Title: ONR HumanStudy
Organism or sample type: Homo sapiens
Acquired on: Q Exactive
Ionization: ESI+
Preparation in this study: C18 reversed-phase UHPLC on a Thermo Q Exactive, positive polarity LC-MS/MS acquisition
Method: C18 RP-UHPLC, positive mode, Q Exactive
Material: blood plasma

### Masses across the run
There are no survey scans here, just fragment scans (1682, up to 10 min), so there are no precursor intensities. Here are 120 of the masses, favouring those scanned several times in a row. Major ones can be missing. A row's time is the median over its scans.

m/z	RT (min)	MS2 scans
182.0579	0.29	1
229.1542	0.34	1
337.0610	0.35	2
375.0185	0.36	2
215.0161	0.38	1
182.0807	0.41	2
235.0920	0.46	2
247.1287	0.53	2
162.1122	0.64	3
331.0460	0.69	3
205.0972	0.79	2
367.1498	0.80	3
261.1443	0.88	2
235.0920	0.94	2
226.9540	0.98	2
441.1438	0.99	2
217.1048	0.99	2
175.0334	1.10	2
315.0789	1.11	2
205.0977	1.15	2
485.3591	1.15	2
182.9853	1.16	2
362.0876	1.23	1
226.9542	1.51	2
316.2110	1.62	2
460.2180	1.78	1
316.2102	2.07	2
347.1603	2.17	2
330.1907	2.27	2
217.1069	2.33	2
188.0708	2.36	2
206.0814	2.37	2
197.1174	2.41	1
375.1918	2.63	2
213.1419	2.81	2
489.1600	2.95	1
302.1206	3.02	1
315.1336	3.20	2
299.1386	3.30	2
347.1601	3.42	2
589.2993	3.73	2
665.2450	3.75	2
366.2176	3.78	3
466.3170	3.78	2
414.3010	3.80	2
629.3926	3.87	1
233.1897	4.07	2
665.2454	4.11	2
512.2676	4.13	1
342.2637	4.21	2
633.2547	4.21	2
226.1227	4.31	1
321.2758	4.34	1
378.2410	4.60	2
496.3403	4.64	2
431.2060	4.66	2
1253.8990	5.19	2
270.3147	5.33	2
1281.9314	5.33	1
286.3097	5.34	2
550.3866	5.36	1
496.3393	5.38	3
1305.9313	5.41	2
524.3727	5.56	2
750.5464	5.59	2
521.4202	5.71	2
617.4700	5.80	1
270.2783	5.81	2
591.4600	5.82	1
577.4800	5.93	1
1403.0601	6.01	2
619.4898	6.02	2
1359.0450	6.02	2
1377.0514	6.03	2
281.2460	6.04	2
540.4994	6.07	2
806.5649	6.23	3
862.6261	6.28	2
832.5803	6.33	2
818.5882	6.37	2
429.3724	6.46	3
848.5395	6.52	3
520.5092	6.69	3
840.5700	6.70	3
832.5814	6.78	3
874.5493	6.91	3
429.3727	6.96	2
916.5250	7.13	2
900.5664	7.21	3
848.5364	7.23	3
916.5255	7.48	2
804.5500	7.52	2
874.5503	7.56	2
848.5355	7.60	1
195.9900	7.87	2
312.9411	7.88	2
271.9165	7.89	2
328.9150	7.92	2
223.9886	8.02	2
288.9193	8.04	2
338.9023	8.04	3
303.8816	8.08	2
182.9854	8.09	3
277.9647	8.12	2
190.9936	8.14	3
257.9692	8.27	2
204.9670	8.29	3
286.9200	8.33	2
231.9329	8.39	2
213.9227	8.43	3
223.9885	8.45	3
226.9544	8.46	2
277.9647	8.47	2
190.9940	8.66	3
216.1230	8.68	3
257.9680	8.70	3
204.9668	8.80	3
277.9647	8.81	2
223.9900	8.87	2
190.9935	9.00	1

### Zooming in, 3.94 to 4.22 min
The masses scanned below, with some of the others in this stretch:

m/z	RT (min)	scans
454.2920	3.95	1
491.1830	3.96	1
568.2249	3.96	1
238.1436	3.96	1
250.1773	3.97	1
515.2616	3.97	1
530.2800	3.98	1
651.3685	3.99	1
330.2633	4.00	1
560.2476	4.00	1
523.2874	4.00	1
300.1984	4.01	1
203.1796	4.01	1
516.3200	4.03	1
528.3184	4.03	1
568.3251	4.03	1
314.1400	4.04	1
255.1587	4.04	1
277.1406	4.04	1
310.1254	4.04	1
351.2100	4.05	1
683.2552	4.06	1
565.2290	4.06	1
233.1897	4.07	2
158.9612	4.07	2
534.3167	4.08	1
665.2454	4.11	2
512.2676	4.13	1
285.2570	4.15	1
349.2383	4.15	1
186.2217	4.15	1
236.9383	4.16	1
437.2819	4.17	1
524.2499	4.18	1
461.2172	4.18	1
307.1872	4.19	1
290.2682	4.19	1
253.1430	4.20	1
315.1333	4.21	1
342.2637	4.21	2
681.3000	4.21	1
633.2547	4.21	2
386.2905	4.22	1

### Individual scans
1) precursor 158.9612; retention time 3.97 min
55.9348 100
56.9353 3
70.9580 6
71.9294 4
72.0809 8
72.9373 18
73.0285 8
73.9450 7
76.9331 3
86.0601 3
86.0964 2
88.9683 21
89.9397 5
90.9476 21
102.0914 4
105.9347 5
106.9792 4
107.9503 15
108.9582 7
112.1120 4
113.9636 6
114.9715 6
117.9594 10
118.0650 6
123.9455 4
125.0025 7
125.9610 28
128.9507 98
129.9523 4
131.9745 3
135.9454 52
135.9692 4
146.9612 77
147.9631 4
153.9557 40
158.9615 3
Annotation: Likely inorganic or metal-containing ion.

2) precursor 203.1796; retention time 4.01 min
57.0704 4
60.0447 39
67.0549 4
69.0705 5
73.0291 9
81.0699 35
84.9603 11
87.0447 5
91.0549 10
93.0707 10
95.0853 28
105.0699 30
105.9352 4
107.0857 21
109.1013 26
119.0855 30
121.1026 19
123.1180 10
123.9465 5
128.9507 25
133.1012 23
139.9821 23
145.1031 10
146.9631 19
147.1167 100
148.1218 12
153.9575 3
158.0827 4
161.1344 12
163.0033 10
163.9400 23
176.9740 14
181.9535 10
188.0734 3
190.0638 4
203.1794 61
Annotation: Ion formula C15H23+; adduct and structure open.
Peak assignments:
m/z 67.0549 C5H7+
m/z 69.0705 C5H9+
m/z 81.0699 C6H9+
m/z 91.0549 C7H7+
m/z 93.0707 C7H9+
m/z 95.0853 C7H11+
m/z 105.0699 C8H9+ (loss of C7H14)
m/z 107.0857 C8H11+ (loss of C7H12)
m/z 109.1013 C8H13+ (loss of C7H10)
m/z 119.0855 C9H11+ (loss of C6H12)
m/z 133.1012 C10H13+ (loss of C5H10)
m/z 147.1167 C11H15+ (loss of C4H8)
m/z 203.1794 C15H23+ precursor

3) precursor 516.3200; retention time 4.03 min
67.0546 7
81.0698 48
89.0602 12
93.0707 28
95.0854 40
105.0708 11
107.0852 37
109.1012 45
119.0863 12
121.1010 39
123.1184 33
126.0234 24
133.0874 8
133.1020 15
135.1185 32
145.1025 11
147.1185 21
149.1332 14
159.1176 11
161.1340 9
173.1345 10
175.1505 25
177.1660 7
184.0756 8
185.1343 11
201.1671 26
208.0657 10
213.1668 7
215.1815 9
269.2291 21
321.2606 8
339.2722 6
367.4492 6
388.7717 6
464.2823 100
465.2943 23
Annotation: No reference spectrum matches. No formula scored well. Low-mass fragments fit 159.1176 C12H15+, 149.1332 C11H17+, 133.1020 C10H13+, 121.1010 C9H13+, 119.0863 C9H11+, 109.1012 C8H13+, 107.0852 C8H11+, 105.0708 C8H9+, 95.0854 C7H11+, 93.0707 C7H9+, 89.0602 C4H9O2+, 81.0698 C6H9+, 67.0546 C5H7+.

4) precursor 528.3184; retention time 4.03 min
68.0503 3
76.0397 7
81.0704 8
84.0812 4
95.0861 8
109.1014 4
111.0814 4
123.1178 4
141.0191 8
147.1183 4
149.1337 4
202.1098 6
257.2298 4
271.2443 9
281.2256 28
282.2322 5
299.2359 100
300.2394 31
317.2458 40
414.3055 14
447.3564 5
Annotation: C27H46NO9+; most likely C27H42O9 as [M+NH4]+. No structure assigned. Class: Steroids and steroid derivatives.
Possible structures for C27H42O9 [M+NH4]+ (probability):
17alpha-hydroxypregnanolone glucuronide, CC(=O)C1(O)CCC2C3CCC4CC(OC5OC(C(=O)O)C(O)C(O)C5O)CCC4(C)C3CCC21C (41%)
CC12CCC(OC3OC(C(=O)O)C(O)C(O)C3O)CC1CCC1C2CCC2(C)C(C(=O)CO)CCC12 (3%)
CC12CCC(O)CC1CCC1C2CCC2(C)C(C(=O)COC3OC(C(=O)O)C(O)C(O)C3O)CCC12 (3%)
none of these (53%)
Peak assignments:
m/z 81.0704 C6H9+
m/z 95.0861 C7H11+
m/z 109.1014 C8H13+
m/z 141.0191 C6H5O4+
m/z 281.2256 C21H29+
m/z 299.2359 C21H31O+
m/z 317.2458 C21H33O2+

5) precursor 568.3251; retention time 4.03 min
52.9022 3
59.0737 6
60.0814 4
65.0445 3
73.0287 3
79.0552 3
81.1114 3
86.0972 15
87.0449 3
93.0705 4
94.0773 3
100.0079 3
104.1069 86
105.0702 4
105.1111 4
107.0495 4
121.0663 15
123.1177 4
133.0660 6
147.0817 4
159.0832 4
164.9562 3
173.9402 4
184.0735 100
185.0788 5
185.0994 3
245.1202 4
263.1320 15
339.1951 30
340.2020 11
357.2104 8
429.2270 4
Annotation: A weak lead: PC 18:1;O2, C26H50NO10P, [M+H]+.
Peak assignments:
m/z 60.0814 C3H10N+
m/z 86.0972 C5H12N+
m/z 104.1069 C5H14NO+
m/z 105.0702 C8H9+
m/z 123.1177 C9H15+
m/z 184.0735 C5H15NO4P+
m/z 429.2270 C18H38O9P+

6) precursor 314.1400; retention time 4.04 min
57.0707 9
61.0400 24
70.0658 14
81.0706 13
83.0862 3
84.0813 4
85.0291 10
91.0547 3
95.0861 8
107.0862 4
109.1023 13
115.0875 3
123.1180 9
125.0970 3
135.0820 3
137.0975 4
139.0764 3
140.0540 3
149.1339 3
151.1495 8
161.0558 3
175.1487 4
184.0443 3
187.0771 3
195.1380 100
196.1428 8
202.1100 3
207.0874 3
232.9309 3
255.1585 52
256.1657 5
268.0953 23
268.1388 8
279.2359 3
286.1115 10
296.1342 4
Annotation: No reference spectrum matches. No formula scored well. Low-mass fragments fit 95.0861 C7H11+, 85.0291 C4H5O2+, 81.0706 C6H9+, 70.0658 C4H8N+, 57.0707 C4H9+.

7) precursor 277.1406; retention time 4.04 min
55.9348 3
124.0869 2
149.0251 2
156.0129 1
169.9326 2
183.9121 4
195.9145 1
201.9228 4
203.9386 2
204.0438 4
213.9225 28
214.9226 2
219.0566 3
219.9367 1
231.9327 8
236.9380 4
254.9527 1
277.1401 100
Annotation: Ion formula C14H22NaO4+; adduct and structure open. Another ion of the same compound would help confirm this.

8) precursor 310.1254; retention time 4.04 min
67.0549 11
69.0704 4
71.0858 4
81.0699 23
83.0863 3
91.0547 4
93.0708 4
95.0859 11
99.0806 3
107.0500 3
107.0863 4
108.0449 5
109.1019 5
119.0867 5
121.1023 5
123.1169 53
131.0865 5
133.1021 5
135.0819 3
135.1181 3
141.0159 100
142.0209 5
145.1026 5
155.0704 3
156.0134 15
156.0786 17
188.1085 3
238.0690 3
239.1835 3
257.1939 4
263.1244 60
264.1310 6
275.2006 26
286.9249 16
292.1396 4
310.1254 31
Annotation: Tentative composition C13H21NNaO6+.
Peak assignments:
m/z 67.0549 C5H7+
m/z 81.0699 C6H9+
m/z 91.0547 C7H7+
m/z 95.0859 C7H11+
m/z 108.0449 C6H6NO+
m/z 109.1019 C8H13+
m/z 123.1169 C9H15+
m/z 141.0159 C4H6NaO4+
m/z 156.0786 C9H11NNa+
m/z 310.1254 C13H21NNaO6+ precursor

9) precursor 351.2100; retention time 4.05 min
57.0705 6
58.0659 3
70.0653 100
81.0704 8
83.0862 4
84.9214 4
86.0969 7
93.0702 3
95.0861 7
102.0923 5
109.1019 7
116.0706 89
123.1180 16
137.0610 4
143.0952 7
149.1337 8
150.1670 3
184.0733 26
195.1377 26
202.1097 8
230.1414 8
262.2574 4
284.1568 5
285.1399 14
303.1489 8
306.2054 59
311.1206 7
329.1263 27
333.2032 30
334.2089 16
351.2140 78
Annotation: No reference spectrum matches. No formula scored well. Low-mass fragments fit 116.0706 C5H10NO2+, 109.1019 C8H13+, 95.0861 C7H11+, 86.0969 C5H12N+, 81.0704 C6H9+, 70.0653 C4H8N+, 57.0705 C4H9+.

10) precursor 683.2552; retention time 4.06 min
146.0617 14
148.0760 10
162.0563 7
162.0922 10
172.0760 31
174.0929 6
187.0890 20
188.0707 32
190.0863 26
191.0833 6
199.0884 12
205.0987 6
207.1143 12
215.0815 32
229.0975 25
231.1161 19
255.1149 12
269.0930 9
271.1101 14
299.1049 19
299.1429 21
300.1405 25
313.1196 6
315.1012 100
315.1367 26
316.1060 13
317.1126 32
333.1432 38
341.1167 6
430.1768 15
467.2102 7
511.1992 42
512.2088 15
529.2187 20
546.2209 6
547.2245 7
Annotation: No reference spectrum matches. No formula scored well.

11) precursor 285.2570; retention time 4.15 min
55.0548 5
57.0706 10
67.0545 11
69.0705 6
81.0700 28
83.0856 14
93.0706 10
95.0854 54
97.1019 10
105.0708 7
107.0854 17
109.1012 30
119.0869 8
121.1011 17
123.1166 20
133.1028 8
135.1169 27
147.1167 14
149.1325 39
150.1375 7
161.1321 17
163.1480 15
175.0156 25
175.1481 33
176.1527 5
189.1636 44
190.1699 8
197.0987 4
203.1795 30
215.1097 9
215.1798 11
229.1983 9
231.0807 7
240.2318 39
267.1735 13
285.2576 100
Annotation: Ion formula C21H33+; adduct and structure open. Class: Steroids and steroid derivatives.
Possible structures (probability):
pregnanediol, CC(O)C1CCC2C3CCC4CC(O)CCC4(C)C3CCC12C as [M+H-2H2O]+ (45%)
5alpha-pregnene-3beta-ol, C=CC1CCC2C3CCC4CC(O)CCC4(C)C3CCC12C as [M+H-H2O]+ (4%)
none of these (51%)
Peak assignments:
m/z 55.0548 C4H7+
m/z 57.0706 C4H9+
m/z 67.0545 C5H7+
m/z 69.0705 C5H9+
m/z 81.0700 C6H9+
m/z 83.0856 C6H11+
m/z 93.0706 C7H9+
m/z 95.0854 C7H11+
m/z 97.1019 C7H13+
m/z 105.0708 C8H9+
m/z 107.0854 C8H11+
m/z 109.1012 C8H13+
m/z 121.1011 C9H13+
m/z 123.1166 C9H15+
m/z 135.1169 C10H15+
m/z 147.1167 C11H15+
m/z 149.1325 C11H17+
m/z 161.1321 C12H17+
m/z 163.1480 C12H19+
m/z 175.1481 C13H19+
m/z 189.1636 C14H21+ (loss of C7H12)
m/z 203.1795 C15H23+ (loss of C6H10)
m/z 215.1798 C16H23+ (loss of C5H10)
m/z 285.2576 C21H33+ precursor

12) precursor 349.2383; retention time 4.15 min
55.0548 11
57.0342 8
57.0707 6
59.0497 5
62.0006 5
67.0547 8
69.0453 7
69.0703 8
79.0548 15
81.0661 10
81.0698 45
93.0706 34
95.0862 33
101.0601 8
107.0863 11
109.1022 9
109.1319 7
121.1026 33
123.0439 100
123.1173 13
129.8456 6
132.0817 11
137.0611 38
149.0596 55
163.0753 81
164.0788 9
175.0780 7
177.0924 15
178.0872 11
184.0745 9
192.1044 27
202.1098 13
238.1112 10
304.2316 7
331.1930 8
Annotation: Ion formula C21H33O4+; adduct and structure open.
Peak assignments:
m/z 55.0548 C4H7+
m/z 57.0342 C3H5O+
m/z 57.0707 C4H9+
m/z 59.0497 C3H7O+
m/z 67.0547 C5H7+
m/z 69.0703 C5H9+
m/z 79.0548 C6H7+
m/z 81.0698 C6H9+
m/z 93.0706 C7H9+
m/z 95.0862 C7H11+
m/z 101.0601 C5H9O2+
m/z 107.0863 C8H11+
m/z 123.0439 C7H7O2+
m/z 123.1173 C9H15+
m/z 149.0596 C9H9O2+
m/z 163.0753 C10H11O2+

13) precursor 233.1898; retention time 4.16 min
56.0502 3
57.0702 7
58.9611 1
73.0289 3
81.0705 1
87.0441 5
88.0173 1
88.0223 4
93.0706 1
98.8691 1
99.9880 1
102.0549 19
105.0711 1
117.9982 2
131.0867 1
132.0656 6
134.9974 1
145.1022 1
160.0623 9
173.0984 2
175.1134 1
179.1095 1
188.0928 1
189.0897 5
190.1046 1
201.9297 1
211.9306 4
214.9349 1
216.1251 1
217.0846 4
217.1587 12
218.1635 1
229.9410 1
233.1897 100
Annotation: Tentative composition C16H25O+. The call may need more than this one scan.

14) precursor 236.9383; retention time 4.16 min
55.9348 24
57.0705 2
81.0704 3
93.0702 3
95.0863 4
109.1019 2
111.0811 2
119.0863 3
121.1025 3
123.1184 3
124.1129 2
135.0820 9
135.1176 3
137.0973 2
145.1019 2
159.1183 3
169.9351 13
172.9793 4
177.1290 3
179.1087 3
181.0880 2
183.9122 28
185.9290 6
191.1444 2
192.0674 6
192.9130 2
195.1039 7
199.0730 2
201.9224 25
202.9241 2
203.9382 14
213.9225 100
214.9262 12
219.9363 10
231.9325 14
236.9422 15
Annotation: Likely inorganic or metal-containing ion.

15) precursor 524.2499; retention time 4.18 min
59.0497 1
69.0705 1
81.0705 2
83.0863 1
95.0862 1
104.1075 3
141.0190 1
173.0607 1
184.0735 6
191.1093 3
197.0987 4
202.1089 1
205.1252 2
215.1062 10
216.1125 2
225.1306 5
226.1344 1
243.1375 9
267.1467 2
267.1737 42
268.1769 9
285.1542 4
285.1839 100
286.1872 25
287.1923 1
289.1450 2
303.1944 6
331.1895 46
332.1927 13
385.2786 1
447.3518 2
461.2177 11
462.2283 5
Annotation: C26H38NO10+; most likely C26H34O10 as [M+NH4]+. No structure assigned. Class: Prenol lipids.
Peak assignments:
m/z 215.1062 C14H15O2+
m/z 243.1375 C16H19O2+
m/z 267.1737 C19H23O+
m/z 285.1542 C11H25O8+
m/z 285.1839 C19H25O2+
m/z 303.1944 C19H27O3+
m/z 331.1895 C20H27O4+
m/z 461.2177 C25H33O8+ (loss of CH5NO2)

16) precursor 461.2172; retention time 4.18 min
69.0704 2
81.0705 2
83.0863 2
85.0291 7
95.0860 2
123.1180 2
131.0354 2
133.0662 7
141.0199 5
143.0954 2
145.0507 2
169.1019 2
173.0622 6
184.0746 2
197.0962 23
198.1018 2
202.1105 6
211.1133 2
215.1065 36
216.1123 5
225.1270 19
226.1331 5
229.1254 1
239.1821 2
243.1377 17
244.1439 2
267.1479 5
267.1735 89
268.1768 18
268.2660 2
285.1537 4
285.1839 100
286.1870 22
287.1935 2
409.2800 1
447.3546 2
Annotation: C25H33O8+; most likely C25H32O8 as [M+H]+. No structure assigned.
Peak assignments:
m/z 85.0291 C4H5O2+
m/z 197.0962 C14H13O+
m/z 215.1065 C14H15O2+
m/z 225.1270 C16H17O+
m/z 243.1377 C16H19O2+
m/z 267.1735 C19H23O+
m/z 285.1537 C11H25O8+
m/z 285.1839 C19H25O2+

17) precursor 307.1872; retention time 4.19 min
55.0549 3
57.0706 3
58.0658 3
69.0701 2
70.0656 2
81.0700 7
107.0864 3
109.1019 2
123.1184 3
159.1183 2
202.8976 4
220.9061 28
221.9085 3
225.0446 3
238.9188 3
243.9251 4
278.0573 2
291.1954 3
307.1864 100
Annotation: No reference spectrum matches. No formula scored well. Low-mass fragments fit 109.1019 C8H13+, 107.0864 C8H11+, 81.0700 C6H9+, 70.0656 C4H8N+, 69.0701 C5H9+, 58.0658 C3H8N+, 57.0706 C4H9+, 55.0549 C4H7+.

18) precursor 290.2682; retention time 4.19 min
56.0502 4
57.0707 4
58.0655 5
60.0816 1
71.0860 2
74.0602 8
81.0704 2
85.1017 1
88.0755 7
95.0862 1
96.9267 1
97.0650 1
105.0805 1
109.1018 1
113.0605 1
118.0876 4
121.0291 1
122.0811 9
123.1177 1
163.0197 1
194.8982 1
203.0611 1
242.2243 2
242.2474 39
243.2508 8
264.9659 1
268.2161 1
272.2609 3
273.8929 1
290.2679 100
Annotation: C16H36NO3+; most likely C16H35NO3 as [M+H]+. No structure assigned. Class: Organonitrogen compounds.
Possible structures for C16H35NO3 [M+H]+ (probability):
N,N-bis(2-hydroxyethyl)dodecan-1-amine oxide, CCCCCCCCCCCC[N+]([O-])(CCO)CCO (49%)
none of these (51%)
Peak assignments:
m/z 56.0502 C3H6N+
m/z 57.0707 C4H9+
m/z 58.0655 C3H8N+
m/z 71.0860 C5H11+
m/z 74.0602 C3H8NO+
m/z 88.0755 C4H10NO+
m/z 122.0811 C4H12NO3+
m/z 242.2474 C15H32NO+ (loss of CH4O2)
m/z 290.2679 C16H36NO3+ precursor

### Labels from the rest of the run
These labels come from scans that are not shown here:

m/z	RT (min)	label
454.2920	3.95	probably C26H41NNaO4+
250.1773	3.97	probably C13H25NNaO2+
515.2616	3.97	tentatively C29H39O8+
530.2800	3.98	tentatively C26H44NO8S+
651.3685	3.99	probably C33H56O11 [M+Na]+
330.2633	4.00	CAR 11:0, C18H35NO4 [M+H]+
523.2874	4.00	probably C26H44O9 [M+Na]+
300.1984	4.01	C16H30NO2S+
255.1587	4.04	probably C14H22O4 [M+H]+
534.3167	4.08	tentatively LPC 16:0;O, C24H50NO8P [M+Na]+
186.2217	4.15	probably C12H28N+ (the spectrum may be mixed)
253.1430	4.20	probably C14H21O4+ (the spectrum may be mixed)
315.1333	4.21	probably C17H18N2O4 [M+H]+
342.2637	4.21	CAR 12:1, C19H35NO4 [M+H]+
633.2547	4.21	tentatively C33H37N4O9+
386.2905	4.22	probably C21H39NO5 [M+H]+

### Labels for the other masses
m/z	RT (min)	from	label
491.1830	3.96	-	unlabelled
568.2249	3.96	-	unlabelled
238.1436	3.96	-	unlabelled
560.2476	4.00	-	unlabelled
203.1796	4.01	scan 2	C15H23+
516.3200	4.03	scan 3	unlabelled
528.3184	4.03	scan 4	probably C27H42O9 [M+NH4]+
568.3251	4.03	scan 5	tentatively PC 18:1;O2, C26H50NO10P [M+H]+
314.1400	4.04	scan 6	unlabelled
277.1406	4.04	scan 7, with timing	probably [M+Na]+ of the molecule that gives 255.1587 (C14H22O4)
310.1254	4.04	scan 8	tentatively C13H21NNaO6+
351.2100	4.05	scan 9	unlabelled
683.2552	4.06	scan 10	unlabelled
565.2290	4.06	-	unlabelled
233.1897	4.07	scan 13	tentatively C16H25O+
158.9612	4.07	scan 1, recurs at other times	probably an inorganic or metal-containing ion (perhaps background, or a peak's tail)
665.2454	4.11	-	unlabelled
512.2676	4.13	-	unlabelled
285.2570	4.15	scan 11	C21H33+
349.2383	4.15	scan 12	C21H33O4+
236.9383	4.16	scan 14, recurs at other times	probably an inorganic or metal-containing ion (perhaps background, or a peak's tail)
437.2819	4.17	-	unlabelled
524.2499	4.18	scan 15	probably C26H34O10 [M+NH4]+
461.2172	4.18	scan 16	probably C25H32O8 [M+H]+
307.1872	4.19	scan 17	unlabelled
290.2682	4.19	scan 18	probably C16H35NO3 [M+H]+
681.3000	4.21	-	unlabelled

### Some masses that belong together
- At 4.04 min, 2 masses probably come from one molecule, C14H22O4: 255.1587 [M+H]+ and 277.1406 [M+Na]+.